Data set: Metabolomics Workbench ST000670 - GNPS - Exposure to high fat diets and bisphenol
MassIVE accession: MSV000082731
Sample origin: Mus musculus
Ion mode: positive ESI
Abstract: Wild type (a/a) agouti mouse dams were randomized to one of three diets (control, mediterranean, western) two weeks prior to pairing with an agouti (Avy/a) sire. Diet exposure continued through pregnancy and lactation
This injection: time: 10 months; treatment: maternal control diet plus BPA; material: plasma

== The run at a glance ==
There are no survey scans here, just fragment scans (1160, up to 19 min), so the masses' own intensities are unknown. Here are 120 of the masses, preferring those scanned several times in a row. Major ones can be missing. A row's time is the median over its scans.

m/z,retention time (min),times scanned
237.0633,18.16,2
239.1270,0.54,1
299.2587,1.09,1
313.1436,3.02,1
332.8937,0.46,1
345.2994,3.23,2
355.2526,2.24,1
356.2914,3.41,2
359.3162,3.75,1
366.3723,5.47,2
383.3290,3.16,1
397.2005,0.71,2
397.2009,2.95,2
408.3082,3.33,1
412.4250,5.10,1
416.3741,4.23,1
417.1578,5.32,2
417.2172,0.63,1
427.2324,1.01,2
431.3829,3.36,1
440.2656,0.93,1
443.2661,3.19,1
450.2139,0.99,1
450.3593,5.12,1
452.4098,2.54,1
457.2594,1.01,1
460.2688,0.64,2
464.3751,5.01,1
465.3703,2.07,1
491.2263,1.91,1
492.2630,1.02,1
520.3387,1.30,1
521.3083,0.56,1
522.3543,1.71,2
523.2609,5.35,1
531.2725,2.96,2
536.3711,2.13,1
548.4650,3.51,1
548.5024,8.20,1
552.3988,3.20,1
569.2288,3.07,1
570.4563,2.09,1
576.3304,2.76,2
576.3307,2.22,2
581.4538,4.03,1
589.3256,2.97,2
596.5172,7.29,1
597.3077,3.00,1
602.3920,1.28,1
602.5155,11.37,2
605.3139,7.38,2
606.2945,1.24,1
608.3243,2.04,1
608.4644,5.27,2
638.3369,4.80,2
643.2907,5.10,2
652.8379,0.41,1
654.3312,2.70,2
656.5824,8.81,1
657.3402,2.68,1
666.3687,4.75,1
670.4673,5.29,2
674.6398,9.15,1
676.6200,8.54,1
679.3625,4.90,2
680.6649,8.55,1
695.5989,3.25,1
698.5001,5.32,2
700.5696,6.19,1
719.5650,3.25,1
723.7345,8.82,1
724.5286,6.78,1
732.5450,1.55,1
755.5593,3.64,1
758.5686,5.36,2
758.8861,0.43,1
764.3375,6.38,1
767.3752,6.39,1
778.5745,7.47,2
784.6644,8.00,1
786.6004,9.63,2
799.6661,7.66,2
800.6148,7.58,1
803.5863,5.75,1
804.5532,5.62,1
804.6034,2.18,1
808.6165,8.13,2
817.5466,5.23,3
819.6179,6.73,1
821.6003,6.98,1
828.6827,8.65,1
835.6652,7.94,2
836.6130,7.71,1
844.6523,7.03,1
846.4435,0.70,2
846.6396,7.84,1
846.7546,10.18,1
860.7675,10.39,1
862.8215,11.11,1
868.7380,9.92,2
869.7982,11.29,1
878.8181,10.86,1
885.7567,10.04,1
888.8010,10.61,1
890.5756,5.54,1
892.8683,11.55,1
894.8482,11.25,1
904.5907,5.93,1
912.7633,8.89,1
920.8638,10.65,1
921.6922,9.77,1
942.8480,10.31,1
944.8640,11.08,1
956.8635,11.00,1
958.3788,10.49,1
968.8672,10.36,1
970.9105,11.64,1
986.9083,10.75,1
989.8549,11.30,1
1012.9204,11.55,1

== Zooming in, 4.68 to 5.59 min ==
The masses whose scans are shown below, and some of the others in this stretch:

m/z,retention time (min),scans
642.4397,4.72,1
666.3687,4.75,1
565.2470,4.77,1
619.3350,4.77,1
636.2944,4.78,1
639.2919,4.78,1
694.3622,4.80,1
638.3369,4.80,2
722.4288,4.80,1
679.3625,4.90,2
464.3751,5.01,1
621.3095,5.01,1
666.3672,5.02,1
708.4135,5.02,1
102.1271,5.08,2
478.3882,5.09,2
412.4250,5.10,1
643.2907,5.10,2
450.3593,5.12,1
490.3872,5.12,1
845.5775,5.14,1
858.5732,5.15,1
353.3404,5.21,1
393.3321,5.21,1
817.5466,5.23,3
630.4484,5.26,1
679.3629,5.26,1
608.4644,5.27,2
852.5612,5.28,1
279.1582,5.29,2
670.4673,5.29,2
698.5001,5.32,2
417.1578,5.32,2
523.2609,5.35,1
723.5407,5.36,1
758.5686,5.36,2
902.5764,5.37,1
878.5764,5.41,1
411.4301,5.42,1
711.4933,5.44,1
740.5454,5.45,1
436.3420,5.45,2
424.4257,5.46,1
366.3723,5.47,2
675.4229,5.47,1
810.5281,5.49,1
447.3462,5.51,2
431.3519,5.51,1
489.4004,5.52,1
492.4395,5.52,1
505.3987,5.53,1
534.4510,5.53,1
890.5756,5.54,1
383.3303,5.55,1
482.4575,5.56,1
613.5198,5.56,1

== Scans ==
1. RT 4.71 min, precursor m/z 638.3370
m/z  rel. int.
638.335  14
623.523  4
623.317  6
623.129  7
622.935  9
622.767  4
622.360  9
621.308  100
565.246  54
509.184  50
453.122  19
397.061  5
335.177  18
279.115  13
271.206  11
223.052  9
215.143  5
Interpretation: Ion formula probably C33H54NO7P2+.
Annotated peaks: 215.143 = C15H19O+; 223.052 = C11H12O3P+; 271.206 = C19H27O+; 397.061 = C17H19O7P2+; 453.122 = C21H27O7P2+ loss of C12H27N; 509.184 = C25H35O7P2+ loss of C8H19N; 565.246 = C29H43O7P2+ loss of C4H11N; 621.308 = C33H51O7P2+ loss of NH3; 638.335 = C33H54NO7P2+ (precursor)
Ranked candidates for C33H50O7P2 [M+NH4]+: CC(C)(C)c1ccc(OP2OCC3(CO2)COP(=O)(Oc2ccc(C(C)(C)C)cc2C(C)(C)C)OC3)c(C(C)(C)C)c1 0.39; not listed 0.61

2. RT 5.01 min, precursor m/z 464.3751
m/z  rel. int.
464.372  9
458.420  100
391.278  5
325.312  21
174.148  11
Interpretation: Ion formula probably C28H50NO4+. A better scan would help confirm this. Much of the strong signal is not assigned to this ion.

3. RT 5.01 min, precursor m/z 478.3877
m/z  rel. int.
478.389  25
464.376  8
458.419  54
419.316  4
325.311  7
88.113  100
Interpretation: Ion formula probably C29H52NO4+. A better scan would help confirm this.
Annotated peaks: 88.113 = C5H14N+; 325.311 = C21H41O2+ loss of C8H11NO2; 419.316 = C26H43O4+ loss of C3H9N; 464.376 = C28H50NO4+ loss of CH2; 478.389 = C29H52NO4+ (precursor)

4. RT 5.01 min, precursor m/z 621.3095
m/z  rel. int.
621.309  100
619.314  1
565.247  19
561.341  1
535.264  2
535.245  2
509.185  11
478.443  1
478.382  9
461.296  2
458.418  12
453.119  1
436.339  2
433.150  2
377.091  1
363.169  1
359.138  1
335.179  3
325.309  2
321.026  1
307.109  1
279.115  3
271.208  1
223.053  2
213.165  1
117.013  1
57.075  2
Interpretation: Likely formula C33H50O7P2 ([M+H]+, ion C33H51O7P2+). A better scan would help confirm this.
Annotated peaks: 213.165 = C16H21+; 271.208 = C19H27O+; 321.026 = C11H15O7P2+; 325.309 = C21H41O2+; 377.091 = C15H23O7P2+; 433.150 = C19H31O7P2+ loss of C14H20; 453.119 = C21H27O7P2+ loss of C12H24; 509.185 = C25H35O7P2+ loss of C8H16; 565.247 = C29H43O7P2+ loss of C4H8; 621.309 = C33H51O7P2+ (precursor)
Ranked candidates for C33H50O7P2 [M+H]+: CC(C)(C)c1ccc(OP2OCC3(CO2)COP(=O)(Oc2ccc(C(C)(C)C)cc2C(C)(C)C)OC3)c(C(C)(C)C)c1 0.29; CC(C)(C)c1ccc(OP2(=O)OCC3(CO2)COP(=O)(c2ccc(C(C)(C)C)cc2C(C)(C)C)OC3)c(C(C)(C)C)c1 (in silico) 0.03; not listed 0.68

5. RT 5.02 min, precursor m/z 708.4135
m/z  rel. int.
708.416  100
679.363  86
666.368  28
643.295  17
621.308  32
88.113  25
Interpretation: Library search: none. No formula scored well. Neutral losses: C3H6 to 666.368. Fragments with one fitting formula: 88.113 C5H14N+.

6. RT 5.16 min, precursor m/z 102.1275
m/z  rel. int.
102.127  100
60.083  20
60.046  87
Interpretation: Ion formula probably C6H16N+.

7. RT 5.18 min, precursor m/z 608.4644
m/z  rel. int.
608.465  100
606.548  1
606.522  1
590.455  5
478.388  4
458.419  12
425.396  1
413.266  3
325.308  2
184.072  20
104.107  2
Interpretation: LPC 24:0, C32H66NO7P, [M+H]+; lysophosphatidylcholine by its class-specific fragments. The spectrum gives chain length, not branching or attachment site.
Annotated peaks: 104.107 = C5H14NO+; 184.072 = C5H15NO4P+; 325.308 = C21H41O2+; 413.266 = C19H42O7P+ loss of C13H25N; 425.396 = C27H53O3+ loss of C5H14NO4P; 458.419 = C27H56NO4+ loss of C5H11O3P; 478.388 = C29H52NO4+; 590.455 = C32H65NO6P+ loss of H2O; 608.465 = C32H67NO7P+ (precursor)

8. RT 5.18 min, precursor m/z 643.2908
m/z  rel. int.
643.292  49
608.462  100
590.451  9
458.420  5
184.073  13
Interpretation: Ion formula probably C33H50NaO7P2+. A better scan would help confirm this. Much of the strong signal is not assigned to this ion.

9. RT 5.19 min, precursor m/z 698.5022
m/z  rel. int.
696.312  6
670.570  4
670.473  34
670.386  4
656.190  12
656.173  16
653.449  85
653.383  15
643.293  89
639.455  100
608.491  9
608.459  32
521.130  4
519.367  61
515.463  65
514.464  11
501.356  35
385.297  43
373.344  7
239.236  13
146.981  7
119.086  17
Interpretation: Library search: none. No formula scored well. Neutral losses: C2H4 to 670.473. Fragments with one fitting formula: 119.086 C9H11+.

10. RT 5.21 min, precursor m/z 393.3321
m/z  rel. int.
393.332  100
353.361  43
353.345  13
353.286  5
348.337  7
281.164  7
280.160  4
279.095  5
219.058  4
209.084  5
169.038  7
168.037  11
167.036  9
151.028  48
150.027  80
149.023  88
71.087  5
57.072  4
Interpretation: Ion formula probably C25H45O3+. Possibly formed in the source.

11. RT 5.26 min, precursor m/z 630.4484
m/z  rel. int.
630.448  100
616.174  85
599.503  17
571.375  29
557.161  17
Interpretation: Comes out with scan 7, and together they fit one molecule, C32H66NO7P, as [M+H]+ there and [M+Na]+ here. The ion is then C32H66NNaO7P+.

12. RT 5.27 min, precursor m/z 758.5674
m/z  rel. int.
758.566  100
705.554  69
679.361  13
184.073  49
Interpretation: PC 34:2, C42H80NO8P, [M+H]+; phosphatidylcholine by its class-specific fragments.
Annotated peaks: 184.073 = C5H15NO4P+; 758.566 = C42H81NO8P+ (precursor)

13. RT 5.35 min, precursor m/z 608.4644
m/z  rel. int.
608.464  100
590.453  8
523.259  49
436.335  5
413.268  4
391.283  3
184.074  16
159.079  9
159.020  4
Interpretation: The ion is C32H67NO7P+.

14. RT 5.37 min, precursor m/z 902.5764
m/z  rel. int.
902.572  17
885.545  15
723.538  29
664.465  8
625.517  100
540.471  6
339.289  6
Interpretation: Lipid: PI 38:5 (C47H81O13P, [M+NH4]+).
Annotated peaks: 339.289 = C21H39O3+; 885.545 = C47H82O13P+ loss of NH3; 902.572 = C47H85NO13P+ (precursor)

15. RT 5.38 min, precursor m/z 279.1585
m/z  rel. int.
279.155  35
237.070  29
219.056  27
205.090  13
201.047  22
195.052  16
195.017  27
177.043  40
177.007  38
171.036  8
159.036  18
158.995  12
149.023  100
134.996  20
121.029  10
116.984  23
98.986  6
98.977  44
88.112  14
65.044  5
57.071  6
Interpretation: Likely formula C16H22O4 ([M+H]+, ion C16H23O4+). Much of the strong signal is not assigned to this ion.

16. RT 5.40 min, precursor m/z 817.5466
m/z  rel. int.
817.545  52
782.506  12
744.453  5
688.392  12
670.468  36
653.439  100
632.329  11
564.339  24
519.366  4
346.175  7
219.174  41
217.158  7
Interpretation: Ion formula probably C48H73N4O7+. Class: Benzene and substituted derivatives. A better scan would help confirm this.
Annotated peaks: 217.158 = C15H21O+; 219.174 = C15H23O+; 346.175 = C18H24N3O4+; 564.339 = C33H46N3O5+; 632.329 = C36H46N3O7+ loss of C12H27N; 688.392 = C40H54N3O7+ loss of C8H19N; 744.453 = C44H62N3O7+ loss of C4H11N; 782.506 = C48H68N3O6+ loss of H2O + NH3; 817.545 = C48H73N4O7+ (precursor)

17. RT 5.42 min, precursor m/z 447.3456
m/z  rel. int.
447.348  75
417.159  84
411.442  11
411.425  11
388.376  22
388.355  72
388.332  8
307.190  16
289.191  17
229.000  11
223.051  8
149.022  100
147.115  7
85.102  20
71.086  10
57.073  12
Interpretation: Likely formula C28H46O4 ([M+H]+, ion C28H47O4+).

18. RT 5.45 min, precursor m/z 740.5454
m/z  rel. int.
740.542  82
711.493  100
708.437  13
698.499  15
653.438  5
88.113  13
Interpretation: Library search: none. No formula scored well. Neutral losses: C3H6 to 698.499. Fragments with one fitting formula: 88.113 C5H14N+.

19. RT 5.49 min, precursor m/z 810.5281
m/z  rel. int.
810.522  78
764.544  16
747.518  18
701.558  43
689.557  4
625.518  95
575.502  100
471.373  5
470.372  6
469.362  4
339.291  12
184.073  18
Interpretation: Level 3: PS 38:5 | C44H76NO10P | [M+H]+. Only the total of carbons and double bonds is known.
Annotated peaks: 470.372 = C27H53NO3P+; 575.502 = C37H67O4+; 810.522 = C44H77NO10P+ (precursor)

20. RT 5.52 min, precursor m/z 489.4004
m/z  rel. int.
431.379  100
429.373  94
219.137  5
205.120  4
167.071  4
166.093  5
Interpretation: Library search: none. Ranked ion formulas (unconfirmed): C30H53N2O3+ 0.18.

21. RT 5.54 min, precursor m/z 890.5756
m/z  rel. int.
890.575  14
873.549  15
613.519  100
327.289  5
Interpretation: Likely formula C46H81O13P ([M+NH4]+, ion C46H85NO13P+). Class: Glycerophospholipids.
Annotated peaks: 327.289 = C20H39O3+; 613.519 = C40H69O4+; 873.549 = C46H82O13P+ loss of NH3; 890.575 = C46H85NO13P+ (precursor)

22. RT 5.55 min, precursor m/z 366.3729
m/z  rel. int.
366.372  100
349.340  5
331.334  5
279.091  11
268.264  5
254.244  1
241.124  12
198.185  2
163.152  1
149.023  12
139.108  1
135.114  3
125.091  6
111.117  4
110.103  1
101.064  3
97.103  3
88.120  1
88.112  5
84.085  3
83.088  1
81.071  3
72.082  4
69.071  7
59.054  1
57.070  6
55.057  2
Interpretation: The ion is C24H48NO+. A better scan would help confirm this.

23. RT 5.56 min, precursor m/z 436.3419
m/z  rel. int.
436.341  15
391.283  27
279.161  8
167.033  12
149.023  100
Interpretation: Likely formula C26H42O4 ([M+NH4]+, ion C26H46NO4+). Class: Benzene and substituted derivatives. A better scan would help confirm this.
Annotated peaks: 149.023 = C8H5O3+; 167.033 = C8H7O4+; 279.161 = C16H23O4+ loss of C10H23N; 391.283 = C24H39O4+ loss of C2H7N; 436.341 = C26H46NO4+ (precursor)

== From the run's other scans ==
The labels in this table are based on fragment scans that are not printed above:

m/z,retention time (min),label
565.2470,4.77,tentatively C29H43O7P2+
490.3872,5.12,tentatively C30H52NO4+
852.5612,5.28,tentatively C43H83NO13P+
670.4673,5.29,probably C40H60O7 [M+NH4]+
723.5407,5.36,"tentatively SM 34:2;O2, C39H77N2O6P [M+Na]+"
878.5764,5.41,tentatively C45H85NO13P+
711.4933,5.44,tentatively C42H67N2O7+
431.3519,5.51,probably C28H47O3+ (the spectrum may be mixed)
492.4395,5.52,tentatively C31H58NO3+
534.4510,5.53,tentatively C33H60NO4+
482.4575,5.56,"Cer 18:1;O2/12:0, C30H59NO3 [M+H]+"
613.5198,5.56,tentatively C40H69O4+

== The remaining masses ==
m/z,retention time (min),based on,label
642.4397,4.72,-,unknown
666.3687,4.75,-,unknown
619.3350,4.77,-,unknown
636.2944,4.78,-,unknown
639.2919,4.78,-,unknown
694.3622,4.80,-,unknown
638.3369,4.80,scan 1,tentatively C33H54NO7P2+
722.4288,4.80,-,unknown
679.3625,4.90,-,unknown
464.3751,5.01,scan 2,tentatively C28H50NO4+ (the spectrum may be mixed)
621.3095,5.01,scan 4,probably C33H50O7P2 [M+H]+
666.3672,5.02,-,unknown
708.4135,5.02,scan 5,unknown
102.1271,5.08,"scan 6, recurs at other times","tentatively C6H16N+ (perhaps background, or a peak's tail)"
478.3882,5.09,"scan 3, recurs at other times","tentatively C29H52NO4+ (perhaps background, or a peak's tail)"
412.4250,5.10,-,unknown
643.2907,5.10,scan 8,tentatively C33H50NaO7P2+ (the spectrum may be mixed)
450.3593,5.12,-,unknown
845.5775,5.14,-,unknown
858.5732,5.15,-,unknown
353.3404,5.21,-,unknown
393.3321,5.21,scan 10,tentatively C25H45O3+
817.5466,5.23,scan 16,tentatively C48H73N4O7+
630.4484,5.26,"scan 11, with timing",probably [M+Na]+ of the molecule that gives 608.4644 (LPC 24:0)
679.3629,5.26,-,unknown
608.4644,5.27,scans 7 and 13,"LPC 24:0, C32H66NO7P [M+H]+"
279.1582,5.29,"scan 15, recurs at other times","probably C16H22O4 [M+H]+ (the spectrum may be mixed) (perhaps background, or a peak's tail)"
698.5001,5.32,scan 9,unknown
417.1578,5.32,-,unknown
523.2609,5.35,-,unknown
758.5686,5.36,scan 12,"PC 34:2, C42H80NO8P [M+H]+"
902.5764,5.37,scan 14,"PI 38:5, C47H81O13P [M+NH4]+"
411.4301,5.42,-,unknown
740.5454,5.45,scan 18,unknown
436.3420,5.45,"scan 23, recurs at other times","probably C26H42O4 [M+NH4]+ (perhaps background, or a peak's tail)"
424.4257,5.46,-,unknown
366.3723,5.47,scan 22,probably C24H48NO+
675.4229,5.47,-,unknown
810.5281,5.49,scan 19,"PS 38:5, C44H76NO10P [M+H]+"
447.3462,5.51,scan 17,probably C28H46O4 [M+H]+
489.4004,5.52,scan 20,unknown
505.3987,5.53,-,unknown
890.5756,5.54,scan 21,probably C46H81O13P [M+NH4]+
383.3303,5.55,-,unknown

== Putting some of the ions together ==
- At 5.27 min, 2 masses probably come from one molecule, LPC 24:0 (C32H66NO7P): 608.4644 [M+H]+ and 630.4484 [M+Na]+.